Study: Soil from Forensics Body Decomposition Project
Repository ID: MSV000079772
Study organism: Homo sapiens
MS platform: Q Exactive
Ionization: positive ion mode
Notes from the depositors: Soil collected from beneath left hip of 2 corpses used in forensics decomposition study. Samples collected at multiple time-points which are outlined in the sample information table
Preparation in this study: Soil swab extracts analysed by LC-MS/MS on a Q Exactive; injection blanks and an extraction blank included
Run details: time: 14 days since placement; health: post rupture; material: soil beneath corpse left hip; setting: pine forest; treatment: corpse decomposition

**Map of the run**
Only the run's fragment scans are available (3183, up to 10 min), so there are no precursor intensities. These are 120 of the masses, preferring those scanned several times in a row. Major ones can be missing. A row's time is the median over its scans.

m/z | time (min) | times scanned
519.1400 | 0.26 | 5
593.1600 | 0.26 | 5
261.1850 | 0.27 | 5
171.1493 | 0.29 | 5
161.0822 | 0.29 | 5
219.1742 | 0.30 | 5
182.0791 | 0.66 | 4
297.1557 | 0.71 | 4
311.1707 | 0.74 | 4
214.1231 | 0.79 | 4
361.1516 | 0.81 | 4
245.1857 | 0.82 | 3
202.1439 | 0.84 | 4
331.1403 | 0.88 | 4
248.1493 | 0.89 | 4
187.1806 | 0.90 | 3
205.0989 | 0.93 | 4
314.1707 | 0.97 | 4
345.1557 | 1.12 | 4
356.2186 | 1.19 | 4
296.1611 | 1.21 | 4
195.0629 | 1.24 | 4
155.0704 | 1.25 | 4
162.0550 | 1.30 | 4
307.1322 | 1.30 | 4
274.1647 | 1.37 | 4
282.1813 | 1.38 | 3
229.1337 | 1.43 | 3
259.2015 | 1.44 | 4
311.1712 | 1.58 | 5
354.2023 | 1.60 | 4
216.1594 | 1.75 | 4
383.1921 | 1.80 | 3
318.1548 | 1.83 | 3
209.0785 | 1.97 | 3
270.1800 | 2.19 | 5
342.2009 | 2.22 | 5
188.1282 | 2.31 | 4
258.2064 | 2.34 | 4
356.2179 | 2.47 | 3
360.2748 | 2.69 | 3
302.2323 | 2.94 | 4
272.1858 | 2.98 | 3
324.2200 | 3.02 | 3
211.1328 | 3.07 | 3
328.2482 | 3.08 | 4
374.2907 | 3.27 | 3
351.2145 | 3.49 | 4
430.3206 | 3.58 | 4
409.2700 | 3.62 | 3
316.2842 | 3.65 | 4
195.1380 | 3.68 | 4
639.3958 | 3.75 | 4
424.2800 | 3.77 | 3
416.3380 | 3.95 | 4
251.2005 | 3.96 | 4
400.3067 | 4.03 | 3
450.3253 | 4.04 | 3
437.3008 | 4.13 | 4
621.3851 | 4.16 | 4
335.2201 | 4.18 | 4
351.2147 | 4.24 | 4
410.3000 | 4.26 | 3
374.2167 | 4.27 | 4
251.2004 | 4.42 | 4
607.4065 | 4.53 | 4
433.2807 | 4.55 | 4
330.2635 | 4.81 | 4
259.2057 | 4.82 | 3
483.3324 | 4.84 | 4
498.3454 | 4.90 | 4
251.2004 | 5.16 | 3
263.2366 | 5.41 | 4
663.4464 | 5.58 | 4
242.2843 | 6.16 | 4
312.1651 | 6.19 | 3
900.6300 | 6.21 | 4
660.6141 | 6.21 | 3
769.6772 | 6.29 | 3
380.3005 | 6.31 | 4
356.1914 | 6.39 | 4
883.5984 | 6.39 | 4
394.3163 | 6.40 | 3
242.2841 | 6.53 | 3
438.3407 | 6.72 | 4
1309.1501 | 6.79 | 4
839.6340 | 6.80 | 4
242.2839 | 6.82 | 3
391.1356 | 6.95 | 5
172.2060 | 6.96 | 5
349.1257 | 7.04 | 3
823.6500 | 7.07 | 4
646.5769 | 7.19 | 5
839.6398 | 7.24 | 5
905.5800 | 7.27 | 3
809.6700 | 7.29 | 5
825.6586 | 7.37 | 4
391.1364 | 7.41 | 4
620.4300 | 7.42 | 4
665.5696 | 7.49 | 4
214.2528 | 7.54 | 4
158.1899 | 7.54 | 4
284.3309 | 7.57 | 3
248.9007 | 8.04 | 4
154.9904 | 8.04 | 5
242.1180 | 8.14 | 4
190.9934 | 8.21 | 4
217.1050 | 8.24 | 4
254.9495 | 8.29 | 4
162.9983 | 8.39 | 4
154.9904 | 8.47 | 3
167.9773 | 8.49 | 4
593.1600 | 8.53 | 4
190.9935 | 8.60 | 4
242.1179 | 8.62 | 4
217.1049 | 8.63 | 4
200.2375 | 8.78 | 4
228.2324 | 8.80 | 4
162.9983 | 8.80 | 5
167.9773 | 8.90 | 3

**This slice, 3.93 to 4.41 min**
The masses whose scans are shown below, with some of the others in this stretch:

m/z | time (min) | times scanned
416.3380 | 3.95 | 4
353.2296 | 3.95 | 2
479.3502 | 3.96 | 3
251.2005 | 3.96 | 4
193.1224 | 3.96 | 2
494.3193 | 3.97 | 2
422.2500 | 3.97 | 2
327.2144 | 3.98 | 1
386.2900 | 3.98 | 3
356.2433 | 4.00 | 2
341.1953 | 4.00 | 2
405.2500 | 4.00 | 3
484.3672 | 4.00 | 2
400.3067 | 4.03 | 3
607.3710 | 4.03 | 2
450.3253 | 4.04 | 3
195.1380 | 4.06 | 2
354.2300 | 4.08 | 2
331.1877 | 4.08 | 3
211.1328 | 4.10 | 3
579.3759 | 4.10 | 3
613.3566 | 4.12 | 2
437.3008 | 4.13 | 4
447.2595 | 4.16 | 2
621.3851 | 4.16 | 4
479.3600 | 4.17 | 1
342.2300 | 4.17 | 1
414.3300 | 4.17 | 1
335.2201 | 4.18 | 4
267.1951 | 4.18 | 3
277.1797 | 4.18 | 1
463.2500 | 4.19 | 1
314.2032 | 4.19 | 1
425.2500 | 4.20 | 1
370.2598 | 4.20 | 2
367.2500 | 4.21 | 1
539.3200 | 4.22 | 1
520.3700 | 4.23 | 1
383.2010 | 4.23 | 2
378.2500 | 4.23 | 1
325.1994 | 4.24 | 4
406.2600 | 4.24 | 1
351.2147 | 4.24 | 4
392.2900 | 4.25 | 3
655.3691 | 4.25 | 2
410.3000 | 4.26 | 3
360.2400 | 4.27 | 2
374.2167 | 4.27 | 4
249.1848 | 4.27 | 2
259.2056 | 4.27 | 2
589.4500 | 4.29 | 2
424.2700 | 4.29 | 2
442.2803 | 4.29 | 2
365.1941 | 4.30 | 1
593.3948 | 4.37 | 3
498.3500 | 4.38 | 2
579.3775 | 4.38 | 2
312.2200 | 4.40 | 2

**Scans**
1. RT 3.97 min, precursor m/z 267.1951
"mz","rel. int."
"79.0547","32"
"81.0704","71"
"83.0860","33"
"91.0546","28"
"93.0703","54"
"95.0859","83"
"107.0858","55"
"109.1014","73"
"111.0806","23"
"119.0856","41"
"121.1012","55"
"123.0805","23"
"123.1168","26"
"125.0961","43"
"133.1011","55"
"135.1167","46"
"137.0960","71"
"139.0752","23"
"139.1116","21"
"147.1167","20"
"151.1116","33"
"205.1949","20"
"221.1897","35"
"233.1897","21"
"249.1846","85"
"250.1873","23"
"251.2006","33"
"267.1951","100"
Ion formula C16H27O3+; adduct and structure open.
Peak formulas, by exact mass: 79.0547 = C6H7+; 81.0704 = C6H9+; 83.0860 = C6H11+; 91.0546 = C7H7+; 93.0703 = C7H9+; 95.0859 = C7H11+; 107.0858 = C8H11+; 109.1014 = C8H13+; 111.0806 = C7H11O+; 119.0856 = C9H11+; 123.0805 = C8H11O+; 123.1168 = C9H15+; 135.1167 = C10H15+; 137.0960 = C9H13O+; 139.0752 = C8H11O2+; 139.1116 = C9H15O+; 147.1167 = C11H15+; 151.1116 = C10H15O+; 205.1949 = C15H25+ (CH2O3 lost); 221.1897 = C15H25O+ (CH2O2 lost); 249.1846 = C16H25O2+ (H2O lost); 267.1951 = precursor

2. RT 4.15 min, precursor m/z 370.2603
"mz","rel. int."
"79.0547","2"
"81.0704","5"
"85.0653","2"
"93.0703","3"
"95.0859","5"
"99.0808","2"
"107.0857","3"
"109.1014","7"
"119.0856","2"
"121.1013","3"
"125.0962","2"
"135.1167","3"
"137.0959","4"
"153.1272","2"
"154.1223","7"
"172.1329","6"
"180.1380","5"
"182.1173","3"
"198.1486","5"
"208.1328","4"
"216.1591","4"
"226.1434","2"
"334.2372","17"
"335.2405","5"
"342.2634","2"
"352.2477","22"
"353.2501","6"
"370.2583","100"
Ion formula C20H36NO5+; adduct and structure open.
Peak formulas, by exact mass: 79.0547 = C6H7+; 81.0704 = C6H9+; 85.0653 = C5H9O+; 93.0703 = C7H9+; 95.0859 = C7H11+; 99.0808 = C6H11O+; 107.0857 = C8H11+; 109.1014 = C8H13+; 119.0856 = C9H11+; 135.1167 = C10H15+; 137.0959 = C9H13O+; 153.1272 = C10H17O+; 154.1223 = C9H16NO+; 172.1329 = C9H18NO2+; 180.1380 = C11H18NO+; 182.1173 = C10H16NO2+; 198.1486 = C11H20NO2+; 208.1328 = C12H18NO2+; 216.1591 = C11H22NO3+; 226.1434 = C12H20NO3+; 334.2372 = C20H32NO3+ (2 H2O lost); 342.2634 = C19H36NO4+ (CO lost); 352.2477 = C20H34NO4+ (H2O lost); 370.2583 = precursor

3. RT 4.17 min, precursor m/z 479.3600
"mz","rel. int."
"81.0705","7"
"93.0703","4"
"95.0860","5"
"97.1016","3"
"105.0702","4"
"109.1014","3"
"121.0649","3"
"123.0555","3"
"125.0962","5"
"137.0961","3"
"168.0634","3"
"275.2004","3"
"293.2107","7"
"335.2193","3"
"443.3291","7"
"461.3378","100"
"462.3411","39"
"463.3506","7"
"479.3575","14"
Fragments with one fitting formula: 95.0860 C7H11+, 81.0705 C6H9+.

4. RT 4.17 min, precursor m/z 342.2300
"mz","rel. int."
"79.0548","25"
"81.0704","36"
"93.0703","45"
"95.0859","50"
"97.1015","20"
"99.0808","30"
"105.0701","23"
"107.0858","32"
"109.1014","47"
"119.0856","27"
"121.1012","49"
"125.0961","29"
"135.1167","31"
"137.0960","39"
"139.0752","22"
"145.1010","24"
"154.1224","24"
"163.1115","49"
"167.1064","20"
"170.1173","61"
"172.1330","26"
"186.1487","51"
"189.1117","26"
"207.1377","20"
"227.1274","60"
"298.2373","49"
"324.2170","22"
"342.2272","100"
Tentative composition C18H32NO5+.
Peak formulas, by exact mass: 79.0548 = C6H7+; 81.0704 = C6H9+; 93.0703 = C7H9+; 95.0859 = C7H11+; 97.1015 = C7H13+; 99.0808 = C6H11O+; 105.0701 = C8H9+; 107.0858 = C8H11+; 109.1014 = C8H13+; 119.0856 = C9H11+; 135.1167 = C10H15+; 137.0960 = C9H13O+; 139.0752 = C8H11O2+; 145.1010 = C11H13+; 154.1224 = C9H16NO+; 163.1115 = C11H15O+; 167.1064 = C10H15O2+; 170.1173 = C9H16NO2+; 172.1330 = C9H18NO2+; 186.1487 = C10H20NO2+; 189.1117 = C9H17O4+; 207.1377 = C13H19O2+; 227.1274 = C12H19O4+; 298.2373 = C17H32NO3+ (CO2 lost); 324.2170 = C18H30NO4+ (H2O lost); 342.2272 = precursor

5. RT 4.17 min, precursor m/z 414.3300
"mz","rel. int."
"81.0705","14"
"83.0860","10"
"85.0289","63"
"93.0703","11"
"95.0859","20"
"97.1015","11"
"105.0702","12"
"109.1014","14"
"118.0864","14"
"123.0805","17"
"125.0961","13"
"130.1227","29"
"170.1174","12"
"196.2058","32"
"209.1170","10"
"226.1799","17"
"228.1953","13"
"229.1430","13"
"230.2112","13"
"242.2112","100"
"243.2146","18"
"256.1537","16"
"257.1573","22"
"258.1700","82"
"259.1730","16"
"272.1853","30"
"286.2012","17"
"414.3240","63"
Fragments with one fitting formula: 130.1227 C7H16NO+, 123.0805 C8H11O+, 118.0864 C5H12NO2+, 109.1014 C8H13+, 105.0702 C8H9+, 97.1015 C7H13+, 95.0859 C7H11+, 93.0703 C7H9+, 85.0289 C4H5O2+, 83.0860 C6H11+, 81.0705 C6H9+.

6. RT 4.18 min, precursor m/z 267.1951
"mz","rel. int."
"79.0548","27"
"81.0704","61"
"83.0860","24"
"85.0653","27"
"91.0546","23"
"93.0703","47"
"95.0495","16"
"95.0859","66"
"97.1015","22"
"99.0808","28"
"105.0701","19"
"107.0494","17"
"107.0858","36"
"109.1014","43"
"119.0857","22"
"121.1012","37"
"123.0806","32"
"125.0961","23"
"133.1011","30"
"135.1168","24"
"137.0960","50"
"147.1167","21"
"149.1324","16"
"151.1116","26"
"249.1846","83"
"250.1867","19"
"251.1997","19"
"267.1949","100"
C16H27O3+; most likely C16H26O3 as [M+H]+. No structure assigned.
Peak formulas, by exact mass: 79.0548 = C6H7+; 81.0704 = C6H9+; 83.0860 = C6H11+; 85.0653 = C5H9O+; 91.0546 = C7H7+; 93.0703 = C7H9+; 95.0495 = C6H7O+; 95.0859 = C7H11+; 97.1015 = C7H13+; 99.0808 = C6H11O+; 105.0701 = C8H9+; 107.0494 = C7H7O+; 107.0858 = C8H11+; 109.1014 = C8H13+; 119.0857 = C9H11+; 123.0806 = C8H11O+; 135.1168 = C10H15+; 137.0960 = C9H13O+; 147.1167 = C11H15+; 149.1324 = C11H17+; 151.1116 = C10H15O+; 249.1846 = C16H25O2+ (H2O lost); 267.1949 = precursor
Structure candidates for C16H26O3 [M+H]+, most likely first: 0.15 9-(5-propylfuran-2-yl)nonanoic acid, CCCc1ccc(CCCCCCCCC(=O)O)o1; 0.13 5-Butyl-2-furanoctanoic acid, CCCCc1ccc(CCCCCCCC(=O)O)o1; 0.72 something else

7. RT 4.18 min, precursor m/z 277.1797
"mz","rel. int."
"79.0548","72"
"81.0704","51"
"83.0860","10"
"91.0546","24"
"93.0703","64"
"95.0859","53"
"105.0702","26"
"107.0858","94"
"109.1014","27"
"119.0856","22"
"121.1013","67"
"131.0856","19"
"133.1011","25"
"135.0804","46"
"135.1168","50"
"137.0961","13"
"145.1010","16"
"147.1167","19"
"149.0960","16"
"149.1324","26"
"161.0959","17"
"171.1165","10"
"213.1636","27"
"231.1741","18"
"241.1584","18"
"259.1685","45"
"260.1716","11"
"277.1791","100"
Ion formula C17H25O3+; adduct and structure open.
Peak formulas, by exact mass: 79.0548 = C6H7+; 81.0704 = C6H9+; 83.0860 = C6H11+; 91.0546 = C7H7+; 93.0703 = C7H9+; 95.0859 = C7H11+; 105.0702 = C8H9+; 107.0858 = C8H11+; 109.1014 = C8H13+; 119.0856 = C9H11+; 131.0856 = C10H11+; 135.0804 = C9H11O+; 135.1168 = C10H15+; 137.0961 = C9H13O+; 145.1010 = C11H13+; 147.1167 = C11H15+; 149.0960 = C10H13O+; 149.1324 = C11H17+; 161.0959 = C11H13O+; 171.1165 = C13H15+; 213.1636 = C16H21+ (CH2O2 + H2O lost); 231.1741 = C16H23O+ (CH2O2 lost); 241.1584 = C17H21O+ (2 H2O lost); 277.1791 = precursor

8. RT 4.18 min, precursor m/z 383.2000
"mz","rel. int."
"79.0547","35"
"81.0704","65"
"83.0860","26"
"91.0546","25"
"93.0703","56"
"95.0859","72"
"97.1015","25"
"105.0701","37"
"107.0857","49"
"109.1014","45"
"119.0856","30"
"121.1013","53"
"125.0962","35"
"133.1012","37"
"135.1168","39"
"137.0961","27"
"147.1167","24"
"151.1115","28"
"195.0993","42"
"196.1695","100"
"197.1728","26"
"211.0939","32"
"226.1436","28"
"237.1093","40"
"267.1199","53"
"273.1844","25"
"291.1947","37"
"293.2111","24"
Candidate ion formulas, none certain: C19H31N2O4S+, score 0.28. Fragments with one fitting formula: 147.1167 C11H15+, 137.0961 C9H13O+, 135.1168 C10H15+, 119.0856 C9H11+, 109.1014 C8H13+, 107.0857 C8H11+, 105.0701 C8H9+, 97.1015 C7H13+, 95.0859 C7H11+, 93.0703 C7H9+, 91.0546 C7H7+, 83.0860 C6H11+, 81.0704 C6H9+, 79.0547 C6H7+. Commonly read as 91.0546 (benzyl or tropylium), though other structures fit.

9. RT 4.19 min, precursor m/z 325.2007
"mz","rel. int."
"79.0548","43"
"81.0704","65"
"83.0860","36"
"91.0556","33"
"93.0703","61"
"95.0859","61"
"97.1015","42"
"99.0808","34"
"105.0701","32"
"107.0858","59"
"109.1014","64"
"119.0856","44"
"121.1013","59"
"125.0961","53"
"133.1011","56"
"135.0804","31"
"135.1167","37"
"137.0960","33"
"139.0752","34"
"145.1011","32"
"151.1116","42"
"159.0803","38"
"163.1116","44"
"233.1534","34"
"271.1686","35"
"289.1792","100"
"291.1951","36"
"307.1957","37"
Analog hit: FA 18:3;O2 | [M+H-H2O]+ | delta +31.9898 | +O2. That gives C18H29O5+. The link is tentative.
Peak formulas, by exact mass: 79.0548 = C6H7+; 81.0704 = C6H9+; 83.0860 = C6H11+; 93.0703 = C7H9+; 95.0859 = C7H11+; 97.1015 = C7H13+; 105.0701 = C8H9+; 107.0858 = C8H11+; 109.1014 = C8H13+; 119.0856 = C9H11+; 135.0804 = C9H11O+; 135.1167 = C10H15+; 137.0960 = C9H13O+; 139.0752 = C8H11O2+; 145.1011 = C11H13+; 151.1116 = C10H15O+; 163.1116 = C11H15O+

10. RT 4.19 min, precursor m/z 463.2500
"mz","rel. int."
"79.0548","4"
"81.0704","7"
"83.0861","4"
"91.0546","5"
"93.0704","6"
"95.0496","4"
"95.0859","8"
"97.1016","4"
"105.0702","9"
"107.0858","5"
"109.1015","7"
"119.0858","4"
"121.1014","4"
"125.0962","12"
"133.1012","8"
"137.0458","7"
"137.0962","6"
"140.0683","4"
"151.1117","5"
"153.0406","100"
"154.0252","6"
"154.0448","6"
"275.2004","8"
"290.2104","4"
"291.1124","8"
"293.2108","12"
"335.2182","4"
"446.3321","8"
Fragments with one fitting formula: 151.1117 C10H15O+, 137.0962 C9H13O+, 137.0458 C5H5N4O+, 109.1015 C8H13+, 107.0858 C8H11+, 105.0702 C8H9+, 95.0859 C7H11+, 93.0704 C7H9+, 81.0704 C6H9+.

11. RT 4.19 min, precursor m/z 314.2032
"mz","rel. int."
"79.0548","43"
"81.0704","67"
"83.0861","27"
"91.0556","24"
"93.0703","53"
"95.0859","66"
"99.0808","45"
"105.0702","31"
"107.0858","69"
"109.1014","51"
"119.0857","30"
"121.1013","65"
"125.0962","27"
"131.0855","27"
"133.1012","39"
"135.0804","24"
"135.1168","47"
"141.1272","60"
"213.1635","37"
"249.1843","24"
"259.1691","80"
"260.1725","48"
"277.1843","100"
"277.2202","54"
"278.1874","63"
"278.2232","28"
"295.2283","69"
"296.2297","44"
Mass differences fit 3 H2O to 260.1725. Fragments with one fitting formula: 109.1014 C8H13+, 107.0858 C8H11+, 105.0702 C8H9+, 99.0808 C6H11O+, 95.0859 C7H11+, 93.0703 C7H9+, 83.0861 C6H11+, 81.0704 C6H9+, 79.0548 C6H7+.

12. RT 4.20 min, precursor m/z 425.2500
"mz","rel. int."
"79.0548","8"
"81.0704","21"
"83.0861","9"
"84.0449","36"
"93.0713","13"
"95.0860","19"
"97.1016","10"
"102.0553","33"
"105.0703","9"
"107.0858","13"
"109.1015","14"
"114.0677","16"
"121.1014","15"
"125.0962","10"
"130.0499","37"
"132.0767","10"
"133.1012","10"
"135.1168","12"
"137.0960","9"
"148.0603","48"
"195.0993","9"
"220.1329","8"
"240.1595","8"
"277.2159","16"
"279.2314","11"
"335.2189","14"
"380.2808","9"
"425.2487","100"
Fragments with one fitting formula: 135.1168 C10H15+, 130.0499 C5H8NO3+, 109.1015 C8H13+, 107.0858 C8H11+, 105.0703 C8H9+, 102.0553 C4H8NO2+, 97.1016 C7H13+, 95.0860 C7H11+, 84.0449 C4H6NO+, 83.0861 C6H11+, 81.0704 C6H9+, 79.0548 C6H7+. Commonly read as 84.0449 (glutamate or glutamine fragment), though other structures fit.

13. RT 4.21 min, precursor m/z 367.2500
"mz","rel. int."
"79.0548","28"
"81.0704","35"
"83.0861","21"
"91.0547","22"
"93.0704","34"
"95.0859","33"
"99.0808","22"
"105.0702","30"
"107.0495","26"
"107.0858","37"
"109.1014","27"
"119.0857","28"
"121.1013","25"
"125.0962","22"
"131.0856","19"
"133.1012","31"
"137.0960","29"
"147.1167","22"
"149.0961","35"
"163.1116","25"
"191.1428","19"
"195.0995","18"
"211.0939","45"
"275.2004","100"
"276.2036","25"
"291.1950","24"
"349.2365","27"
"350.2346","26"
Fragments with one fitting formula: 149.0961 C10H13O+, 147.1167 C11H15+, 137.0960 C9H13O+, 131.0856 C10H11+, 119.0857 C9H11+, 109.1014 C8H13+, 107.0858 C8H11+, 107.0495 C7H7O+, 105.0702 C8H9+, 99.0808 C6H11O+, 95.0859 C7H11+, 93.0704 C7H9+, 91.0547 C7H7+, 83.0861 C6H11+, 81.0704 C6H9+, 79.0548 C6H7+. Commonly read as 91.0547 (benzyl or tropylium), though other structures fit.

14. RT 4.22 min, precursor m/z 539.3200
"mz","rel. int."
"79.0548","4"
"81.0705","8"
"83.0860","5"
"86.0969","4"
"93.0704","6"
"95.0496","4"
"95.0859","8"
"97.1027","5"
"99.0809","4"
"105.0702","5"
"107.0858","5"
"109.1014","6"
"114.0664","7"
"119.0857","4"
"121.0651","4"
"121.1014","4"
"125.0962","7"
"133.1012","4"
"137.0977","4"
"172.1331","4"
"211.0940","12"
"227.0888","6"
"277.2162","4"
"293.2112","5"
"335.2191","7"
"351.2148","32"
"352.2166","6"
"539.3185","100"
Fragments with one fitting formula: 121.0651 C8H9O+, 119.0857 C9H11+, 114.0664 C4H8N3O+, 109.1014 C8H13+, 107.0858 C8H11+, 105.0702 C8H9+, 99.0809 C6H11O+, 95.0859 C7H11+, 95.0496 C6H7O+, 93.0704 C7H9+, 86.0969 C5H12N+, 83.0860 C6H11+, 81.0705 C6H9+, 79.0548 C6H7+.

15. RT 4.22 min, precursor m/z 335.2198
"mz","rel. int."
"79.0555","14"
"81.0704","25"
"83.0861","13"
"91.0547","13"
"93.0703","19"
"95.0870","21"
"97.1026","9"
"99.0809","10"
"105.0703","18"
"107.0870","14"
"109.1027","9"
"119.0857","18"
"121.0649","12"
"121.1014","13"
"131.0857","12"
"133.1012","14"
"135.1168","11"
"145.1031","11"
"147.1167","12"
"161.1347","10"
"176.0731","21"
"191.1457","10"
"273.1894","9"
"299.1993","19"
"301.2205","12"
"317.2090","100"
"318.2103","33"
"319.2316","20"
Mass differences fit H2O to 317.2090, 2 H2O to 299.1993. Fragments with one fitting formula: 147.1167 C11H15+, 135.1168 C10H15+, 131.0857 C10H11+, 121.0649 C8H9O+, 119.0857 C9H11+, 105.0703 C8H9+, 99.0809 C6H11O+, 93.0703 C7H9+, 91.0547 C7H7+, 83.0861 C6H11+, 81.0704 C6H9+.

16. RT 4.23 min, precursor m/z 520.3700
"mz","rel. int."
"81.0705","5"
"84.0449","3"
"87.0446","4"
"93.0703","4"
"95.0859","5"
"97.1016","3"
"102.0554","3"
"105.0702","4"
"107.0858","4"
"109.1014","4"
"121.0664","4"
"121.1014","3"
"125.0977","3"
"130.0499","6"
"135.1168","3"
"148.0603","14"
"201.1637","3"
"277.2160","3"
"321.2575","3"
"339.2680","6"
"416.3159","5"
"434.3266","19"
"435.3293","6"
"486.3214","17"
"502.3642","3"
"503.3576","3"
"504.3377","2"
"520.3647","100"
Fragments with one fitting formula: 135.1168 C10H15+, 130.0499 C5H8NO3+, 109.1014 C8H13+, 107.0858 C8H11+, 105.0702 C8H9+, 102.0554 C4H8NO2+, 97.1016 C7H13+, 95.0859 C7H11+, 93.0703 C7H9+, 87.0446 C4H7O2+, 84.0449 C4H6NO+, 81.0705 C6H9+. Commonly read as 84.0449 (glutamate or glutamine fragment), though other structures fit.

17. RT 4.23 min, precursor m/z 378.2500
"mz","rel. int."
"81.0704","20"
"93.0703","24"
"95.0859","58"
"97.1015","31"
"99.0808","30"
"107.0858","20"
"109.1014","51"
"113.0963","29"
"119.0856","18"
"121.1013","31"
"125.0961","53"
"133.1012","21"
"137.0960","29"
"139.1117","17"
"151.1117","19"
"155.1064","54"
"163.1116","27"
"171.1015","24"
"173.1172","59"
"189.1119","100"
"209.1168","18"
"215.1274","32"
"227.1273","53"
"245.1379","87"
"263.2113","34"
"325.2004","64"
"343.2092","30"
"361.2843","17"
Candidate ion formulas, none certain: C18H36NO7+, score 0.29. Fragments with one fitting formula: 151.1117 C10H15O+, 139.1117 C9H15O+, 119.0856 C9H11+, 113.0963 C7H13O+, 109.1014 C8H13+, 107.0858 C8H11+, 99.0808 C6H11O+, 97.1015 C7H13+, 95.0859 C7H11+, 93.0703 C7H9+, 81.0704 C6H9+.

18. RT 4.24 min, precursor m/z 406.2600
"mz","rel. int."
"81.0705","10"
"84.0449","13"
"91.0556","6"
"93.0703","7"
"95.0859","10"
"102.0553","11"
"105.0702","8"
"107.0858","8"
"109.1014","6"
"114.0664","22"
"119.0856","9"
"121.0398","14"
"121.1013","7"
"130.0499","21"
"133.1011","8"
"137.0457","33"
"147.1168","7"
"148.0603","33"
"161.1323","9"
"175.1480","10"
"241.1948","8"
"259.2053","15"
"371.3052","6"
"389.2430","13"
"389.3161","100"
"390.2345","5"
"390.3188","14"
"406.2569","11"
Tentative composition C23H36NO5+. Another ion of the same compound would help confirm this.

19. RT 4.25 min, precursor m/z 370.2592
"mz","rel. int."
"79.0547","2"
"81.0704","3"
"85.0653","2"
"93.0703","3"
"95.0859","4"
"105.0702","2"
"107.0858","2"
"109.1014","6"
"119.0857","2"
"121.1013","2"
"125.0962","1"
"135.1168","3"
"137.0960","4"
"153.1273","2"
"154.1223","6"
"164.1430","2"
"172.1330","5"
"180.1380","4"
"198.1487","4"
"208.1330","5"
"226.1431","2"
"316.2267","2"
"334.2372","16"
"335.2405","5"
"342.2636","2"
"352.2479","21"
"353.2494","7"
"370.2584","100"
Ion formula C20H36NO5+; adduct and structure open.
Peak formulas, by exact mass: 79.0547 = C6H7+; 81.0704 = C6H9+; 85.0653 = C5H9O+; 93.0703 = C7H9+; 95.0859 = C7H11+; 105.0702 = C8H9+; 107.0858 = C8H11+; 109.1014 = C8H13+; 119.0857 = C9H11+; 135.1168 = C10H15+; 137.0960 = C9H13O+; 153.1273 = C10H17O+; 154.1223 = C9H16NO+; 164.1430 = C11H18N+; 172.1330 = C9H18NO2+; 180.1380 = C11H18NO+; 198.1487 = C11H20NO2+; 208.1330 = C12H18NO2+; 316.2267 = C20H30NO2+ (3 H2O lost); 334.2372 = C20H32NO3+ (2 H2O lost); 342.2636 = C19H36NO4+ (CO lost); 352.2479 = C20H34NO4+ (H2O lost); 370.2584 = precursor

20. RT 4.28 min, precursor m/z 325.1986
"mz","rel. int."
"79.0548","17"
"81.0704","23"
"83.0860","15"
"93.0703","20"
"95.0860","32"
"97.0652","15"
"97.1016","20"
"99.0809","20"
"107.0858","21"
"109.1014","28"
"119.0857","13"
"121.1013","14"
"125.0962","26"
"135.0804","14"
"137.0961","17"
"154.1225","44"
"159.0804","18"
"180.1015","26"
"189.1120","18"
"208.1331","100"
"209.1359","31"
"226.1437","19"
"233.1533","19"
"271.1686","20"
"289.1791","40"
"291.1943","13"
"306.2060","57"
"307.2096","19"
Mass differences fit 2 H2O to 289.1791, 3 H2O to 271.1686. Fragments with one fitting formula: 119.0857 C9H11+, 109.1014 C8H13+, 107.0858 C8H11+, 99.0809 C6H11O+, 97.1016 C7H13+, 97.0652 C6H9O+, 95.0860 C7H11+, 93.0703 C7H9+, 83.0860 C6H11+, 81.0704 C6H9+, 79.0548 C6H7+.

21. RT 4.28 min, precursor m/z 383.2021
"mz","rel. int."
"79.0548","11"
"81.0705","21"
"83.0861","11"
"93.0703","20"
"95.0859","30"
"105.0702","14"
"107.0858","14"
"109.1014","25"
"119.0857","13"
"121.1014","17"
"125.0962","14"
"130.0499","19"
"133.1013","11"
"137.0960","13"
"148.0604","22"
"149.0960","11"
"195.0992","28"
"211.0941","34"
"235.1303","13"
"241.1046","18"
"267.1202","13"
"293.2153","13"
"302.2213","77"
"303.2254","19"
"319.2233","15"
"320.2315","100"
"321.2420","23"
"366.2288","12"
Fragments with one fitting formula: 149.0960 C10H13O+, 137.0960 C9H13O+, 130.0499 C5H8NO3+, 119.0857 C9H11+, 109.1014 C8H13+, 107.0858 C8H11+, 105.0702 C8H9+, 95.0859 C7H11+, 93.0703 C7H9+, 83.0861 C6H11+, 81.0705 C6H9+, 79.0548 C6H7+.

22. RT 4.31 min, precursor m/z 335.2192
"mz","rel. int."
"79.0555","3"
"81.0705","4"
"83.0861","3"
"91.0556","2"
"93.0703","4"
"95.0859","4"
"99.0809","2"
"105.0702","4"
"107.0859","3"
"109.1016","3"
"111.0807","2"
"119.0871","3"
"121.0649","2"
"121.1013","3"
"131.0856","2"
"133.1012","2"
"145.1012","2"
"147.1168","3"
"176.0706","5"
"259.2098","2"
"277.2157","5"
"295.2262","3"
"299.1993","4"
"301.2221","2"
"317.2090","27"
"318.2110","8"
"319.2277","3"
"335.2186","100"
C18H32NaO4+; most likely C18H32O4 as [M+Na]+. No structure assigned.
Peak formulas, by exact mass: 81.0705 = C6H9+; 83.0861 = C6H11+; 93.0703 = C7H9+; 95.0859 = C7H11+; 99.0809 = C6H11O+; 105.0702 = C8H9+; 107.0859 = C8H11+; 109.1016 = C8H13+; 111.0807 = C7H11O+; 121.0649 = C8H9O+; 131.0856 = C10H11+; 145.1012 = C11H13+; 147.1168 = C11H15+; 277.2157 = C18H29O2+; 295.2262 = C18H31O3+ (HNaO lost); 317.2090 = C18H30NaO3+ (H2O lost); 335.2186 = precursor

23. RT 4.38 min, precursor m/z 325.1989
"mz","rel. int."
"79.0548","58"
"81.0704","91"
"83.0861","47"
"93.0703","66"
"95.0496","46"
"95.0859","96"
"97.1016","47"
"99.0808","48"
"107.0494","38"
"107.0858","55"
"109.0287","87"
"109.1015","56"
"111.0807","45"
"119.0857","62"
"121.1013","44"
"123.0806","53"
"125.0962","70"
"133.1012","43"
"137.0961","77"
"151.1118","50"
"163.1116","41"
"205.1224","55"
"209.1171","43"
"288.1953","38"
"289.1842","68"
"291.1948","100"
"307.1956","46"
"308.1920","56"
Ion formula C18H29O5+; adduct and structure open.
Peak formulas, by exact mass: 79.0548 = C6H7+; 81.0704 = C6H9+; 83.0861 = C6H11+; 93.0703 = C7H9+; 95.0496 = C6H7O+; 95.0859 = C7H11+; 97.1016 = C7H13+; 99.0808 = C6H11O+; 107.0494 = C7H7O+; 107.0858 = C8H11+; 109.0287 = C6H5O2+; 109.1015 = C8H13+; 111.0807 = C7H11O+; 119.0857 = C9H11+; 123.0806 = C8H11O+; 137.0961 = C9H13O+; 151.1118 = C10H15O+; 163.1116 = C11H15O+; 205.1224 = C13H17O2+; 209.1171 = C12H17O3+

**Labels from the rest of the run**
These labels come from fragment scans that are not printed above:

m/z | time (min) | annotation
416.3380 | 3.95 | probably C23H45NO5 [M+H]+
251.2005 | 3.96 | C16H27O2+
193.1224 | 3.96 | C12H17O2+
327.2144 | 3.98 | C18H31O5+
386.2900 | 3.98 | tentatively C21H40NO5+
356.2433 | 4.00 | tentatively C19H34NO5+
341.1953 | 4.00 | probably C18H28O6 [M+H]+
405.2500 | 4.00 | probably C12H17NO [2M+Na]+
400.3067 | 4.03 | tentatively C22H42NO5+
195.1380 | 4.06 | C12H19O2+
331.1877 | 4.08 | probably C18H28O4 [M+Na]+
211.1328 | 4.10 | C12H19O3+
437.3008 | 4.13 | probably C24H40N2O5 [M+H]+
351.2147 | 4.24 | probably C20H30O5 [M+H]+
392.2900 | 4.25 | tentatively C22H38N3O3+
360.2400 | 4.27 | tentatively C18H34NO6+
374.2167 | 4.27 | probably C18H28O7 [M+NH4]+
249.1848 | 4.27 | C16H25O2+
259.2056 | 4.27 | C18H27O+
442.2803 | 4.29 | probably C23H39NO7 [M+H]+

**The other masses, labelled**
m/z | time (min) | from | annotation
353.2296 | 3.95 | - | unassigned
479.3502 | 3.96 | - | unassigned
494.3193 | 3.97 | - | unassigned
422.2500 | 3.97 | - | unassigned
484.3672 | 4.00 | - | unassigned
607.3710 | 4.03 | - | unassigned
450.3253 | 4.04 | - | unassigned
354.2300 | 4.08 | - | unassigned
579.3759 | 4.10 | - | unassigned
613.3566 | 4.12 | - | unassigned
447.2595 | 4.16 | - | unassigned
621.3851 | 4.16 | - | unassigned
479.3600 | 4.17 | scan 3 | unassigned
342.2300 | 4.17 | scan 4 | tentatively C18H32NO5+
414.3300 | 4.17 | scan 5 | unassigned
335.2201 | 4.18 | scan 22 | probably C18H32O4 [M+Na]+
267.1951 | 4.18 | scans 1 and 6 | probably C16H26O3 [M+H]+
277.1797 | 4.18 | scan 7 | C17H25O3+
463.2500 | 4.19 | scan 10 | unassigned
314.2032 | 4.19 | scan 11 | unassigned
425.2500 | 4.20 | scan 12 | unassigned
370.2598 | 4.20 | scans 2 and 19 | C20H36NO5+
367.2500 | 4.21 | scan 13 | unassigned
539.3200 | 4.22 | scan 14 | unassigned
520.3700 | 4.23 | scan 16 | unassigned
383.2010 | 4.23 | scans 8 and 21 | unassigned
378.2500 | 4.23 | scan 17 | unassigned
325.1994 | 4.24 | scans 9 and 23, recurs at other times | C18H29O5+ (perhaps background, or a peak's tail)
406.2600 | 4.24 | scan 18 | tentatively C23H36NO5+
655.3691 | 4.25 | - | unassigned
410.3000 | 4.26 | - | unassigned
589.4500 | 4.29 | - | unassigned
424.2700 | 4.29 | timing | probably [M+H-H2O]+ of the molecule that gives 442.2803 (C23H39NO7)
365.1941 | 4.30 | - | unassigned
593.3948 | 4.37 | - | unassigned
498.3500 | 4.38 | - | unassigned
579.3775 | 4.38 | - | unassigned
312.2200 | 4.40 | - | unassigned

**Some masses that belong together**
- At 4.29 min, 2 masses probably come from one molecule, C23H39NO7: 442.2803 [M+H]+ and 424.2700 [M+H-H2O]+.